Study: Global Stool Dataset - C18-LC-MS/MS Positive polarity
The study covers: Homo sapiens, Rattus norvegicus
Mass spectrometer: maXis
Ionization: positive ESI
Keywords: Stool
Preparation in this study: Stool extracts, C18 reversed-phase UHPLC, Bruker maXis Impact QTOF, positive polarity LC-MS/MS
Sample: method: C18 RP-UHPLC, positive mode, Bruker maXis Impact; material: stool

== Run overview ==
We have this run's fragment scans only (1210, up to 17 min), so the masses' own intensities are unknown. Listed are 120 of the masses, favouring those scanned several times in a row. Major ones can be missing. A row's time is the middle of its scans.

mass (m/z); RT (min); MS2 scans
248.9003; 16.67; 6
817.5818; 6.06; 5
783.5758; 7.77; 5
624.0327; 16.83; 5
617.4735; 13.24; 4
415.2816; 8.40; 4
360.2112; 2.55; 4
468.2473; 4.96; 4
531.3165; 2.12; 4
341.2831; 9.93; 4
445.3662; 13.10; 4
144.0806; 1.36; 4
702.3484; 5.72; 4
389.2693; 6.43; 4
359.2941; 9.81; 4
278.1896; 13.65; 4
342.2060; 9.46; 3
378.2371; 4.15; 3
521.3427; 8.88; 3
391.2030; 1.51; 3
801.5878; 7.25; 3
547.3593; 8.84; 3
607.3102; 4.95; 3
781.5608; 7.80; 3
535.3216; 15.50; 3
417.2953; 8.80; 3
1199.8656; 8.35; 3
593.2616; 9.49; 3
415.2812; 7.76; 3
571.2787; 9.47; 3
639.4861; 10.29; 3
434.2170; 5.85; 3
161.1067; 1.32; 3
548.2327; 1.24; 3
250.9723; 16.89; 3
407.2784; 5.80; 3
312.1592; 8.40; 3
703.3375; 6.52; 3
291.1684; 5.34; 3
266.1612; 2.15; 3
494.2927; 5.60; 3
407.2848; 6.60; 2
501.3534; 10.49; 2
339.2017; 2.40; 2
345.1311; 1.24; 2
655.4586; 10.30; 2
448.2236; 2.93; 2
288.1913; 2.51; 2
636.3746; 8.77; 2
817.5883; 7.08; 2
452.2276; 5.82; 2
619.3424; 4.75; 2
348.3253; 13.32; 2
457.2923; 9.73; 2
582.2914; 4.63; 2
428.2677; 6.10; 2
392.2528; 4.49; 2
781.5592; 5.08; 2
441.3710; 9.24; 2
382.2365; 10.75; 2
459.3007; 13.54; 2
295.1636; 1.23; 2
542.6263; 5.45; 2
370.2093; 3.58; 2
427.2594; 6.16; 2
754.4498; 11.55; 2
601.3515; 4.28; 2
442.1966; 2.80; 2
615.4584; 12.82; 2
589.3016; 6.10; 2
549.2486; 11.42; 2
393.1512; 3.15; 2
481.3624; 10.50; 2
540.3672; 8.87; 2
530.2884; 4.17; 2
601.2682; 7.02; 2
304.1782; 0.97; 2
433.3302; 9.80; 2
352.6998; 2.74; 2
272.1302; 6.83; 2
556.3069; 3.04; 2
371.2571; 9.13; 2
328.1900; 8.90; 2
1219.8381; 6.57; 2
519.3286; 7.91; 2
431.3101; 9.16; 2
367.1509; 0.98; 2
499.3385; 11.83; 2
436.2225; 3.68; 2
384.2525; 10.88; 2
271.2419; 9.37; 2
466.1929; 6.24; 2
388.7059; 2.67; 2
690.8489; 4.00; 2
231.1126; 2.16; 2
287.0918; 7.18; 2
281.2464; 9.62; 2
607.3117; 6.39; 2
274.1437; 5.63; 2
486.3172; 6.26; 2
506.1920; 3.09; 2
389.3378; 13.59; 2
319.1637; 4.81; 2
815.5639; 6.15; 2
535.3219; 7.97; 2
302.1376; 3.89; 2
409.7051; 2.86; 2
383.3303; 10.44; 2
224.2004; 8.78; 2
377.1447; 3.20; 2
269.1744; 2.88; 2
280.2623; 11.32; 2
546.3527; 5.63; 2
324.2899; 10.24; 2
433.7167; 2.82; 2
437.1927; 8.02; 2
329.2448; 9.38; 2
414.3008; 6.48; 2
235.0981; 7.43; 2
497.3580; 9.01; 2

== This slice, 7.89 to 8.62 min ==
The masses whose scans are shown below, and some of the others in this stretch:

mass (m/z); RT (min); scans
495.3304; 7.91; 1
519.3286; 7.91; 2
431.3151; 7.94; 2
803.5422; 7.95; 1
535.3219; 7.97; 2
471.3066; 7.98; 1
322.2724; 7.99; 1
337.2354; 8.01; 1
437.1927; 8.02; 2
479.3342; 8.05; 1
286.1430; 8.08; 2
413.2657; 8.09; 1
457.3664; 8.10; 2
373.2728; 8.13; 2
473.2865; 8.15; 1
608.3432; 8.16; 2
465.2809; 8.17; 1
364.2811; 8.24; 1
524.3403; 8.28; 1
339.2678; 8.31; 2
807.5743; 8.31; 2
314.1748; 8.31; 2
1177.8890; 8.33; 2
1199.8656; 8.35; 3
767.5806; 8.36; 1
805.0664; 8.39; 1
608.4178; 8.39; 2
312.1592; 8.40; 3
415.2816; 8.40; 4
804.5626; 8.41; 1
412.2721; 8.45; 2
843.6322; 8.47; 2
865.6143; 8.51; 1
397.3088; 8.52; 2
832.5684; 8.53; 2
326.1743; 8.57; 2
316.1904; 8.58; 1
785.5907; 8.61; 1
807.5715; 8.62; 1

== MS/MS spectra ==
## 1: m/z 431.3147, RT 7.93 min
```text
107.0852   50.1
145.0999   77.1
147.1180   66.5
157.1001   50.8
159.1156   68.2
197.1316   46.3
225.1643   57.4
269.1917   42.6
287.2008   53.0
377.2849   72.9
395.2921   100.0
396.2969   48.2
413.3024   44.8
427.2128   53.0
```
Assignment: The ion is C27H43O4+.
Fragment ions: 413.3024 = C27H41O3+ loss of H2O; 395.2921 = C27H39O2+ loss of 2 H2O; 377.2849 = C27H37O+ loss of 3 H2O; 287.2008 = C19H27O2+ loss of C8H16O2; 269.1917 = C19H25O+ loss of C8H18O3; 225.1643 = C17H21+; 197.1316 = C15H17+; 159.1156 = C12H15+; 157.1001 = C12H13+; 147.1180 = C11H15+; 145.0999 = C11H13+; 107.0852 = C8H11+

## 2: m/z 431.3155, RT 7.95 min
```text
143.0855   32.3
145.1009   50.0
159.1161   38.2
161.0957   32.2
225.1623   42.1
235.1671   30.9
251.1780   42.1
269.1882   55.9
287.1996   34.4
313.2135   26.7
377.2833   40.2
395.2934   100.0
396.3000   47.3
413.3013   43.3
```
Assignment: The ion is C27H43O4+. Likely class: Steroids and steroid derivatives.
Fragment ions: 413.3013 = C27H41O3+ loss of H2O; 395.2934 = C27H39O2+ loss of 2 H2O; 377.2833 = C27H37O+ loss of 3 H2O; 313.2135 = C21H29O2+ loss of C6H14O2; 287.1996 = C19H27O2+ loss of C8H16O2; 269.1882 = C19H25O+ loss of C8H18O3; 235.1671 = C15H23O2+ loss of C12H20O2; 225.1623 = C17H21+; 161.0957 = C11H13O+; 159.1161 = C12H15+; 145.1009 = C11H13+; 143.0855 = C11H11+

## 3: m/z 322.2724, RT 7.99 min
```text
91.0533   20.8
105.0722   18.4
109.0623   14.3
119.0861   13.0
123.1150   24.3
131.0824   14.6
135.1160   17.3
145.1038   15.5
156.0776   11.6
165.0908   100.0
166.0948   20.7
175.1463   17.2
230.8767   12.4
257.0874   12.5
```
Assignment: The ion is C20H36NO2+.
Fragment ions: 175.1463 = C13H19+ loss of C7H17NO2; 165.0908 = C10H13O2+ loss of C10H23N; 135.1160 = C10H15+ loss of C10H21NO2; 123.1150 = C9H15+ loss of C11H21NO2; 119.0861 = C9H11+; 91.0533 = C7H7+

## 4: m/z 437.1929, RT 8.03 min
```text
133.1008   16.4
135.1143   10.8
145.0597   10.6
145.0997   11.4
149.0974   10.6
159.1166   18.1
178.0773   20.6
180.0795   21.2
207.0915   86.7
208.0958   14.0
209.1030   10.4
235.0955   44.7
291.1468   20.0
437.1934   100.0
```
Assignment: Tentative composition C24H30NaO6+. This scan alone may not settle the call.

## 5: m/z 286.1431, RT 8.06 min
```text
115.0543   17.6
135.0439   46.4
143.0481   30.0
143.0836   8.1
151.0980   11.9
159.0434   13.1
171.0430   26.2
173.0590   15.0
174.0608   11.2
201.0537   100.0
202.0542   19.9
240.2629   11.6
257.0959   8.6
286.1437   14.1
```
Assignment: [M+H]+ of C17H19NO3; best candidate, uncertain: Piperine, O=C(C=CC=Cc1ccc2c(c1)OCO2)N1CCCCC1.
Structure candidates for C17H19NO3 [M+H]+, most likely first: Piperine, O=C(C=CC=Cc1ccc2c(c1)OCO2)N1CCCCC1 58%; other 42%
Fragment ions: 286.1437 = C17H20NO3+ (precursor); 201.0537 = C12H9O3+ loss of C5H11N; 173.0590 = C11H9O2+ loss of C6H11NO; 171.0430 = C11H7O2+ loss of C6H13NO; 159.0434 = C10H7O2+ loss of C7H13NO; 143.0836 = C11H11+ loss of C6H9NO3; 143.0481 = C10H7O+ loss of C7H13NO2; 135.0439 = C8H7O2+ loss of C9H13NO; 115.0543 = C9H7+ loss of C8H13NO3

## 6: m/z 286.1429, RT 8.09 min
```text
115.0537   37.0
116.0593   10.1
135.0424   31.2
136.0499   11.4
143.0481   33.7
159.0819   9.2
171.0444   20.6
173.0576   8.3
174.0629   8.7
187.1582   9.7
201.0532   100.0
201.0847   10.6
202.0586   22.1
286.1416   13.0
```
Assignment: The ion is C17H20NO3+. Likely class: Benzodioxoles.
Fragment ions: 286.1416 = C17H20NO3+ (precursor); 201.0532 = C12H9O3+ loss of C5H11N; 173.0576 = C11H9O2+ loss of C6H11NO; 171.0444 = C11H7O2+ loss of C6H13NO; 143.0481 = C10H7O+ loss of C7H13NO2; 135.0424 = C8H7O2+ loss of C9H13NO; 115.0537 = C9H7+ loss of C8H13NO3

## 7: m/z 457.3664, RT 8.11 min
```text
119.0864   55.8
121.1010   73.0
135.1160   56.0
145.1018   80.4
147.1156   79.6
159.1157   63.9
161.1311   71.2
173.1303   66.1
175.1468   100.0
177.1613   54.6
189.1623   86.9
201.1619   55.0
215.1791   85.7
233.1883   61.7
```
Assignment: C30H49O3+; most likely C30H48O3 as [M+H]+. No structure assigned. Likely class: Prenol lipids.
Fragment ions: 233.1883 = C16H25O+; 215.1791 = C16H23+; 201.1619 = C15H21+; 189.1623 = C14H21+; 175.1468 = C13H19+; 173.1303 = C13H17+; 161.1311 = C12H17+; 159.1157 = C12H15+; 147.1156 = C11H15+; 145.1018 = C11H13+; 135.1160 = C10H15+; 121.1010 = C9H13+; 119.0864 = C9H11+

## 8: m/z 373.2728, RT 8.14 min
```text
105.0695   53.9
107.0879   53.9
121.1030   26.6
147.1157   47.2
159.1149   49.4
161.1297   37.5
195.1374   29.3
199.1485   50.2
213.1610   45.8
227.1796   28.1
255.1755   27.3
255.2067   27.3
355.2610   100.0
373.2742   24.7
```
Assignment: The ion is C24H37O3+. Likely class: Steroids and steroid derivatives.
Structure candidates for C24H40O5 [M+H-2H2O]+, most likely first: Muricholic acid, CC(CCC(=O)O)C1CCC2C3C(O)C(O)C4CC(O)CCC4(C)C3CCC12C 11%; cholic acid, CC(CCC(=O)O)C1CCC2C3C(O)CC4CC(O)CCC4(C)C3CC(O)C12C 4%; other 85%
Fragment ions: 373.2742 = C24H37O3+ (precursor); 355.2610 = C24H35O2+ loss of H2O; 255.1755 = C18H23O+ loss of C6H14O2; 227.1796 = C17H23+ loss of C7H14O3; 213.1610 = C16H21+ loss of C8H16O3; 199.1485 = C15H19+ loss of C9H18O3; 195.1374 = C12H19O2+ loss of C12H18O; 159.1149 = C12H15+; 147.1157 = C11H15+; 105.0695 = C8H9+

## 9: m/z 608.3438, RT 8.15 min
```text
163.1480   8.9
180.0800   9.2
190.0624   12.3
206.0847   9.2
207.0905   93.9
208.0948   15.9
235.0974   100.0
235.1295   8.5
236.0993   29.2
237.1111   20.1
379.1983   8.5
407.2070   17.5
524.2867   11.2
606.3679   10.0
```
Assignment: Tentative composition C33H46N5O6+.
Structure candidates for C33H45N5O6 [M+H]+, most likely first: CCCCC(=O)N(Cc1ccc(-c2ccccc2-c2nn[nH]n2)cc1)C(C(=O)OC(C)OC(=O)OC(C)CCCC)C(C)C 23%; other 77%
Fragment ions: 407.2070 = C23H27N4O3+; 235.1295 = C9H19N2O5+; 207.0905 = C14H11N2+; 180.0800 = C13H10N+; 163.1480 = C12H19+

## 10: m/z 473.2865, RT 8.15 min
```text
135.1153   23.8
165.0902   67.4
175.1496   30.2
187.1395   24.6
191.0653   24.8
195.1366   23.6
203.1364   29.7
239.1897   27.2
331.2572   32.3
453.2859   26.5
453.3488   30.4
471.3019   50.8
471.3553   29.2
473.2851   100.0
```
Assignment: Tentative composition C26H42NaO6+. This scan alone may not settle the call.

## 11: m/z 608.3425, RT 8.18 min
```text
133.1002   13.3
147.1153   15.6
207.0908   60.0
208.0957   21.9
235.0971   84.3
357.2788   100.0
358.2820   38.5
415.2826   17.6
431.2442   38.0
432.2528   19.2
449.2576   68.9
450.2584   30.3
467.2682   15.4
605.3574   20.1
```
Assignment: Not annotated.

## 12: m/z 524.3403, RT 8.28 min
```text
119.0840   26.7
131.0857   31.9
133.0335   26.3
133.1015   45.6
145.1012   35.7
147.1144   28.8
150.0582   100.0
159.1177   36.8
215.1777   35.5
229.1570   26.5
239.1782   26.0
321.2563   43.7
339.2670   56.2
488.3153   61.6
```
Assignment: Likely Met-DCA, CSCCC(NC(=O)CCC(C)C1CCC2C3CCC4CC(O)CCC4(C)C3CC(O)C12C)C(=O)O or a close isomer (C29H49NO5S, [M+H]+).
Structure candidates for C29H49NO5S [M+H]+, most likely first: Met-DCA, CSCCC(NC(=O)CCC(C)C1CCC2C3CCC4CC(O)CCC4(C)C3CC(O)C12C)C(=O)O 20%; Met-CDCA, CSCCC(NC(=O)CCC(C)C1CCC2C3C(O)CC4CC(O)CCC4(C)C3CCC12C)C(=O)O 4%; other 76%
Fragment ions: 488.3153 = C29H46NO3S+ loss of 2 H2O; 239.1782 = C18H23+; 229.1570 = C16H21O+; 215.1777 = C16H23+; 159.1177 = C12H15+; 150.0582 = C5H12NO2S+; 145.1012 = C11H13+; 133.1015 = C10H13+; 131.0857 = C10H11+; 119.0840 = C9H11+

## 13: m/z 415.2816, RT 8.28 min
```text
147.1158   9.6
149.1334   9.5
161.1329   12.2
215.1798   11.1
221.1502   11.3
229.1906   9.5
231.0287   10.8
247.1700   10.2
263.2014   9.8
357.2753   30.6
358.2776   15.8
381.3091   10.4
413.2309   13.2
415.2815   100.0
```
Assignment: [M+Na]+ of C24H40O4: Deoxycholic acid, CC(CCC(=O)O)C1CCC2C3CCC4CC(O)CCC4(C)C3CC(O)C12C, or an isomer much like it. Likely class: Steroids and steroid derivatives.
Structure candidates for C24H40O4 [M+Na]+, most likely first: Deoxycholic acid, CC(CCC(=O)O)C1CCC2C3CCC4CC(O)CCC4(C)C3CC(O)C12C 48%; CC(CCC(=O)O)C1CCC2C3CCC4CC(O)CCC4(C)C3C(O)CC12C 11%; 1beta,3alpha-Dihydroxy-5beta-cholan-24-oic Acid, CC(CCC(=O)O)C1CCC2C3CCC4CC(O)CC(O)C4(C)C3CCC12C 7%; Avideoxycholic acid, CC(CCC(=O)O)C1C(O)CC2C3CCC4CC(O)CCC4(C)C3CCC21C 6%; CC(CCC(=O)O)C1CCC2C1C(C)CC1C2C(O)CC2CC(O)CCC21C 5%; other 23%
Fragment ions: 415.2815 = C24H40NaO4+ (precursor); 263.2014 = C17H27O2+ loss of C7H13NaO2; 247.1700 = C16H23O2+ loss of C8H17NaO2; 221.1502 = C12H22NaO2+ loss of C12H18O2; 215.1798 = C16H23+; 161.1329 = C12H17+; 149.1334 = C11H17+; 147.1158 = C11H15+

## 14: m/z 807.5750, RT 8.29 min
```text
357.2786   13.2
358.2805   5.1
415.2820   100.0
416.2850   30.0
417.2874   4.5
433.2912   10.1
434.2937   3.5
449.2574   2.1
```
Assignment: The ion is C48H80NaO8+. Likely class: Steroids and steroid derivatives.

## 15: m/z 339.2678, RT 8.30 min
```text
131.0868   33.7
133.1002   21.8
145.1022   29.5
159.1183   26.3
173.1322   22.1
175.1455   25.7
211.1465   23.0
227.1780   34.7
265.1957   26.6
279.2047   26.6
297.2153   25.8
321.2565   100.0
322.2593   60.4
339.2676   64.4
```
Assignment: Tentative composition C24H35O+.
Fragment ions: 339.2676 = C24H35O+ (precursor); 321.2565 = C24H33+ loss of H2O; 265.1957 = C20H25+ loss of C4H10O; 227.1780 = C17H23+ loss of C7H12O; 211.1465 = C16H19+ loss of C8H16O; 173.1322 = C13H17+ loss of C11H18O; 145.1022 = C11H13+ loss of C13H22O; 133.1002 = C10H13+; 131.0868 = C10H11+

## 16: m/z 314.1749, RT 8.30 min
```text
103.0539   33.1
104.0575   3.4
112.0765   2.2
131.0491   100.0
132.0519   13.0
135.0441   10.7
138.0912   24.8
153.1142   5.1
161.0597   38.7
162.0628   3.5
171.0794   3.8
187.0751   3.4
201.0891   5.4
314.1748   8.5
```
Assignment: The ion is C19H24NO3+. Likely class: Benzodioxoles.
Fragment ions: 314.1748 = C19H24NO3+ (precursor); 201.0891 = C13H13O2+ loss of C6H11NO; 161.0597 = C10H9O2+ loss of C9H15NO; 138.0912 = C8H12NO+ loss of C11H12O2; 135.0441 = C8H7O2+ loss of C11H17NO; 131.0491 = C9H7O+ loss of C10H17NO2; 103.0539 = C8H7+

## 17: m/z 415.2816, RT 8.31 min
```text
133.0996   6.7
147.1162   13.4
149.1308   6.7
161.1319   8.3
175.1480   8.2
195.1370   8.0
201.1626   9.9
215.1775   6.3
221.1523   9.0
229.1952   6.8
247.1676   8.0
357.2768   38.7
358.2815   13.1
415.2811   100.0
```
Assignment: The ion is C24H40NaO4+. Likely class: Steroids and steroid derivatives.
Fragment ions: 415.2811 = C24H40NaO4+ (precursor); 229.1952 = C17H25+ loss of C7H15NaO4; 175.1480 = C13H19+; 161.1319 = C12H17+; 147.1162 = C11H15+

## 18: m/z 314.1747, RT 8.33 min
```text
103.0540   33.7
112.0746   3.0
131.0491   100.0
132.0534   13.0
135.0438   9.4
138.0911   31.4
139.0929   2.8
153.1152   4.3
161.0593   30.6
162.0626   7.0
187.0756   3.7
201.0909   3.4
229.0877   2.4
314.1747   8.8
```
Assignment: The ion is C19H24NO3+. Likely class: Benzodioxoles.
Fragment ions: 314.1747 = C19H24NO3+ (precursor); 161.0593 = C10H9O2+ loss of C9H15NO; 138.0911 = C8H12NO+ loss of C11H12O2; 135.0438 = C8H7O2+ loss of C11H17NO; 131.0491 = C9H7O+ loss of C10H17NO2; 103.0540 = C8H7+

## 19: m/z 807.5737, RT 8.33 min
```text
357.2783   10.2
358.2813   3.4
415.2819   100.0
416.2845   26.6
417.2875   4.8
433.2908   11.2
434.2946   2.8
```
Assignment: The ion is C48H80NaO8+. Likely class: Steroids and steroid derivatives.

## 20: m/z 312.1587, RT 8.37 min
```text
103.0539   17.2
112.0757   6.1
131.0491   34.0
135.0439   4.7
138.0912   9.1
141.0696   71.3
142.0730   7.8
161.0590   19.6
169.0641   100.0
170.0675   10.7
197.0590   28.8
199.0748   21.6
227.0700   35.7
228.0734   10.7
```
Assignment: The ion is C19H22NO3+.
Fragment ions: 227.0700 = C14H11O3+ loss of C5H11N; 199.0748 = C13H11O2+ loss of C6H11NO; 197.0590 = C13H9O2+ loss of C6H13NO; 169.0641 = C12H9O+ loss of C7H13NO2; 161.0590 = C10H9O2+ loss of C9H13NO; 141.0696 = C11H9+ loss of C8H13NO3; 138.0912 = C8H12NO+ loss of C11H10O2; 135.0439 = C8H7O2+ loss of C11H15NO; 131.0491 = C9H7O+ loss of C10H15NO2; 112.0757 = C6H10NO+; 103.0539 = C8H7+

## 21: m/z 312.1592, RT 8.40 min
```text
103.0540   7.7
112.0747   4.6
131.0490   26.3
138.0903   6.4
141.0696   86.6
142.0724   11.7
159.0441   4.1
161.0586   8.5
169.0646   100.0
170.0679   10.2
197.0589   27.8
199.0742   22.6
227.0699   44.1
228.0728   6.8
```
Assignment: The ion is C19H22NO3+. Likely class: Benzodioxoles.
Fragment ions: 227.0699 = C14H11O3+ loss of C5H11N; 199.0742 = C13H11O2+ loss of C6H11NO; 197.0589 = C13H9O2+ loss of C6H13NO; 169.0646 = C12H9O+ loss of C7H13NO2; 161.0586 = C10H9O2+ loss of C9H13NO; 159.0441 = C10H7O2+ loss of C9H15NO; 141.0696 = C11H9+ loss of C8H13NO3; 138.0903 = C8H12NO+ loss of C11H10O2; 131.0490 = C9H7O+ loss of C10H15NO2; 112.0747 = C6H10NO+; 103.0540 = C8H7+

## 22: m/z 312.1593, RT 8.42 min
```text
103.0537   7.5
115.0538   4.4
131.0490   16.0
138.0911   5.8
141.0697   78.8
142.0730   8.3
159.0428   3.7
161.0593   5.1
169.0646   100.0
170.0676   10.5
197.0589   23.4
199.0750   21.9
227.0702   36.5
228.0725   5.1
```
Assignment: The ion is C19H22NO3+. Likely class: Benzodioxoles.
Fragment ions: 227.0702 = C14H11O3+ loss of C5H11N; 199.0750 = C13H11O2+ loss of C6H11NO; 197.0589 = C13H9O2+ loss of C6H13NO; 169.0646 = C12H9O+ loss of C7H13NO2; 161.0593 = C10H9O2+ loss of C9H13NO; 141.0697 = C11H9+ loss of C8H13NO3; 138.0911 = C8H12NO+ loss of C11H10O2; 131.0490 = C9H7O+ loss of C10H15NO2; 115.0538 = C9H7+ loss of C10H15NO3; 103.0537 = C8H7+

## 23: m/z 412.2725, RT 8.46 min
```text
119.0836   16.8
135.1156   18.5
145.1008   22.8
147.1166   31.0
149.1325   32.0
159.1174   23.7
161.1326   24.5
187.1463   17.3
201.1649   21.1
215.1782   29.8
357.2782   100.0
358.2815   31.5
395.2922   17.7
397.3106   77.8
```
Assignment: Fragments with one fitting formula: 161.1326 C12H17+, 149.1325 C11H17+.

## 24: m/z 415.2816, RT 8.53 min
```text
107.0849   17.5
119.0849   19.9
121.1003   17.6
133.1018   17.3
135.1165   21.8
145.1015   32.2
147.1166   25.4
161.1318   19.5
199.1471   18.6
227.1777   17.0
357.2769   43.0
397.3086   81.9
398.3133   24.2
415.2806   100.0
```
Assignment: The ion is C24H40NaO4+. Likely class: Steroids and steroid derivatives.
Fragment ions: 415.2806 = C24H40NaO4+ (precursor); 161.1318 = C12H17+; 147.1166 = C11H15+; 145.1015 = C11H13+; 135.1165 = C10H15+; 133.1018 = C10H13+; 121.1003 = C9H13+; 119.0849 = C9H11+; 107.0849 = C8H11+

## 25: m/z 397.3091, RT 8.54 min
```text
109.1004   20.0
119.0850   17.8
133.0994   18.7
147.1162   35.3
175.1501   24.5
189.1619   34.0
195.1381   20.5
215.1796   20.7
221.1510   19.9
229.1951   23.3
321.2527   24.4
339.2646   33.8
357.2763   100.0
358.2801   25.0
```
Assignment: C27H41O2+; most likely C27H44O4 as [M+H-2H2O]+. No structure assigned. Likely class: Steroids and steroid derivatives.
Structure candidates for C27H44O4 [M+H-2H2O]+, most likely first: C=CCOC(=O)CCC(C)C1CCC2C3CCC4CC(O)CCC4(C)C3CC(O)C12C 35%; C=CCC1C(O)C2C3CCC(C(C)CCC(=O)O)C3(C)CCC2C2(C)CCC(O)CC12 5%; Isolithocholic acid, acetate-methyl ester, COC(=O)CCC(C)C1CCC2C3CCC4CC(OC(C)=O)CCC4(C)C3CCC12C 4%; CC(=O)OC1CC2CC(C)CCC2(C)C2CCC3(C)C(C(C)CCC(=O)O)CCC3C12 4%; other 52%
Fragment ions: 357.2763 = C24H37O2+ loss of C3H4; 339.2646 = C24H35O+ loss of C3H6O; 229.1951 = C17H25+ loss of C10H16O2; 221.1510 = C14H21O2+ loss of C13H20; 215.1796 = C16H23+ loss of C11H18O2; 195.1381 = C12H19O2+; 189.1619 = C14H21+; 147.1162 = C11H15+; 133.0994 = C10H13+; 119.0850 = C9H11+; 109.1004 = C8H13+

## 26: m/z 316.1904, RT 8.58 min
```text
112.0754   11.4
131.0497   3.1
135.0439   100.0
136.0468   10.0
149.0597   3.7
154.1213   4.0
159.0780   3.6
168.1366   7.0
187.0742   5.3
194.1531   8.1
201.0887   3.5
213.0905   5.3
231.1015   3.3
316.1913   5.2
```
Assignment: Level 3: C19H25NO3 | [M+H]+ | piperettine or isomer | O=C(CCCCC=Cc1ccc2c(c1)OCO2)N1CCCCC1.
Fragment ions: 316.1913 = C19H26NO3+ (precursor); 231.1015 = C14H15O3+ loss of C5H11N; 194.1531 = C12H20NO+ loss of C7H6O2; 187.0742 = C12H11O2+ loss of C7H15NO; 135.0439 = C8H7O2+ loss of C11H19NO; 131.0497 = C9H7O+ loss of C10H19NO2; 112.0754 = C6H10NO+

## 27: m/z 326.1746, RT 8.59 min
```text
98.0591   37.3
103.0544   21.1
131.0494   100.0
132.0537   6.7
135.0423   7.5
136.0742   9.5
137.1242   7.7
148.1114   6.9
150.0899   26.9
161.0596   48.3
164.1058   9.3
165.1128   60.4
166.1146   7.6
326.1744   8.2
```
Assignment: Tentative composition C20H24NO3+.
Structure candidates for C20H23NO3 [M+H]+, most likely first: CCOC(CNC(=O)C=Cc1ccccc1)c1ccc(OC)cc1 40%; O=C(C=CC=CCCC=Cc1ccc2c(c1)OCO2)N1CCCC1 4%; other 56%
Fragment ions: 326.1744 = C20H24NO3+ (precursor); 164.1058 = C10H14NO+ loss of C10H10O2; 161.0596 = C10H9O2+ loss of C10H15NO; 150.0899 = C9H12NO+ loss of C11H12O2; 148.1114 = C10H14N+ loss of C10H10O3; 136.0742 = C8H10NO+ loss of C12H14O2; 135.0423 = C8H7O2+ loss of C12H17NO; 131.0494 = C9H7O+ loss of C11H17NO2; 103.0544 = C8H7+; 98.0591 = C5H8NO+

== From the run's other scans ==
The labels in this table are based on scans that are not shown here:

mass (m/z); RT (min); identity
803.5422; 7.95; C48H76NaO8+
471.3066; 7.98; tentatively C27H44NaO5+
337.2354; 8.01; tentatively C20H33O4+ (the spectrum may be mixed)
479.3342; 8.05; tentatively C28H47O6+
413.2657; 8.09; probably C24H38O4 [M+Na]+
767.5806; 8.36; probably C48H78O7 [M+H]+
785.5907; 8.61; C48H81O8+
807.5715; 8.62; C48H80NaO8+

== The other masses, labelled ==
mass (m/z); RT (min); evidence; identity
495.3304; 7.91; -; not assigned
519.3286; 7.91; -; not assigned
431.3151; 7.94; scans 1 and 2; C27H43O4+
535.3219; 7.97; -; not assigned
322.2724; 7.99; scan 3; C20H36NO2+
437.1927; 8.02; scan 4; tentatively C24H30NaO6+
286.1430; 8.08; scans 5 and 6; tentatively Piperine, C17H19NO3 [M+H]+
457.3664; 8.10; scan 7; probably C30H48O3 [M+H]+
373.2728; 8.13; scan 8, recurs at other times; C24H37O3+ (perhaps background, or a peak's tail)
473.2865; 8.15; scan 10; tentatively C26H42NaO6+
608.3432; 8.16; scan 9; tentatively C33H46N5O6+
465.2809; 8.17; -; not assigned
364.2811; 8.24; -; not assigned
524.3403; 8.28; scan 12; likely Met-DCA or an isomer, C29H49NO5S [M+H]+
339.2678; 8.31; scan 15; tentatively C24H35O+
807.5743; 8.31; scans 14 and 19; C48H80NaO8+
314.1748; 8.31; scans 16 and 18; C19H24NO3+
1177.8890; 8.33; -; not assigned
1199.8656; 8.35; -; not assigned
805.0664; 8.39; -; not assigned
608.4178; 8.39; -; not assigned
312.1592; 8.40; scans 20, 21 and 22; C19H22NO3+
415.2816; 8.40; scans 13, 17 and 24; Deoxycholic acid or an isomer, C24H40O4 [M+Na]+
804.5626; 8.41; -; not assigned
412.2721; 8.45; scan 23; not assigned
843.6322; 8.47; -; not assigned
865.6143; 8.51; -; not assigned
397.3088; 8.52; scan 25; probably C27H44O4 [M+H-2H2O]+
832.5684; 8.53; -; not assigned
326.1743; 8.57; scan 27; tentatively C20H24NO3+
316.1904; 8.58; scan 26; tentatively piperettine or an isomer, C19H25NO3 [M+H]+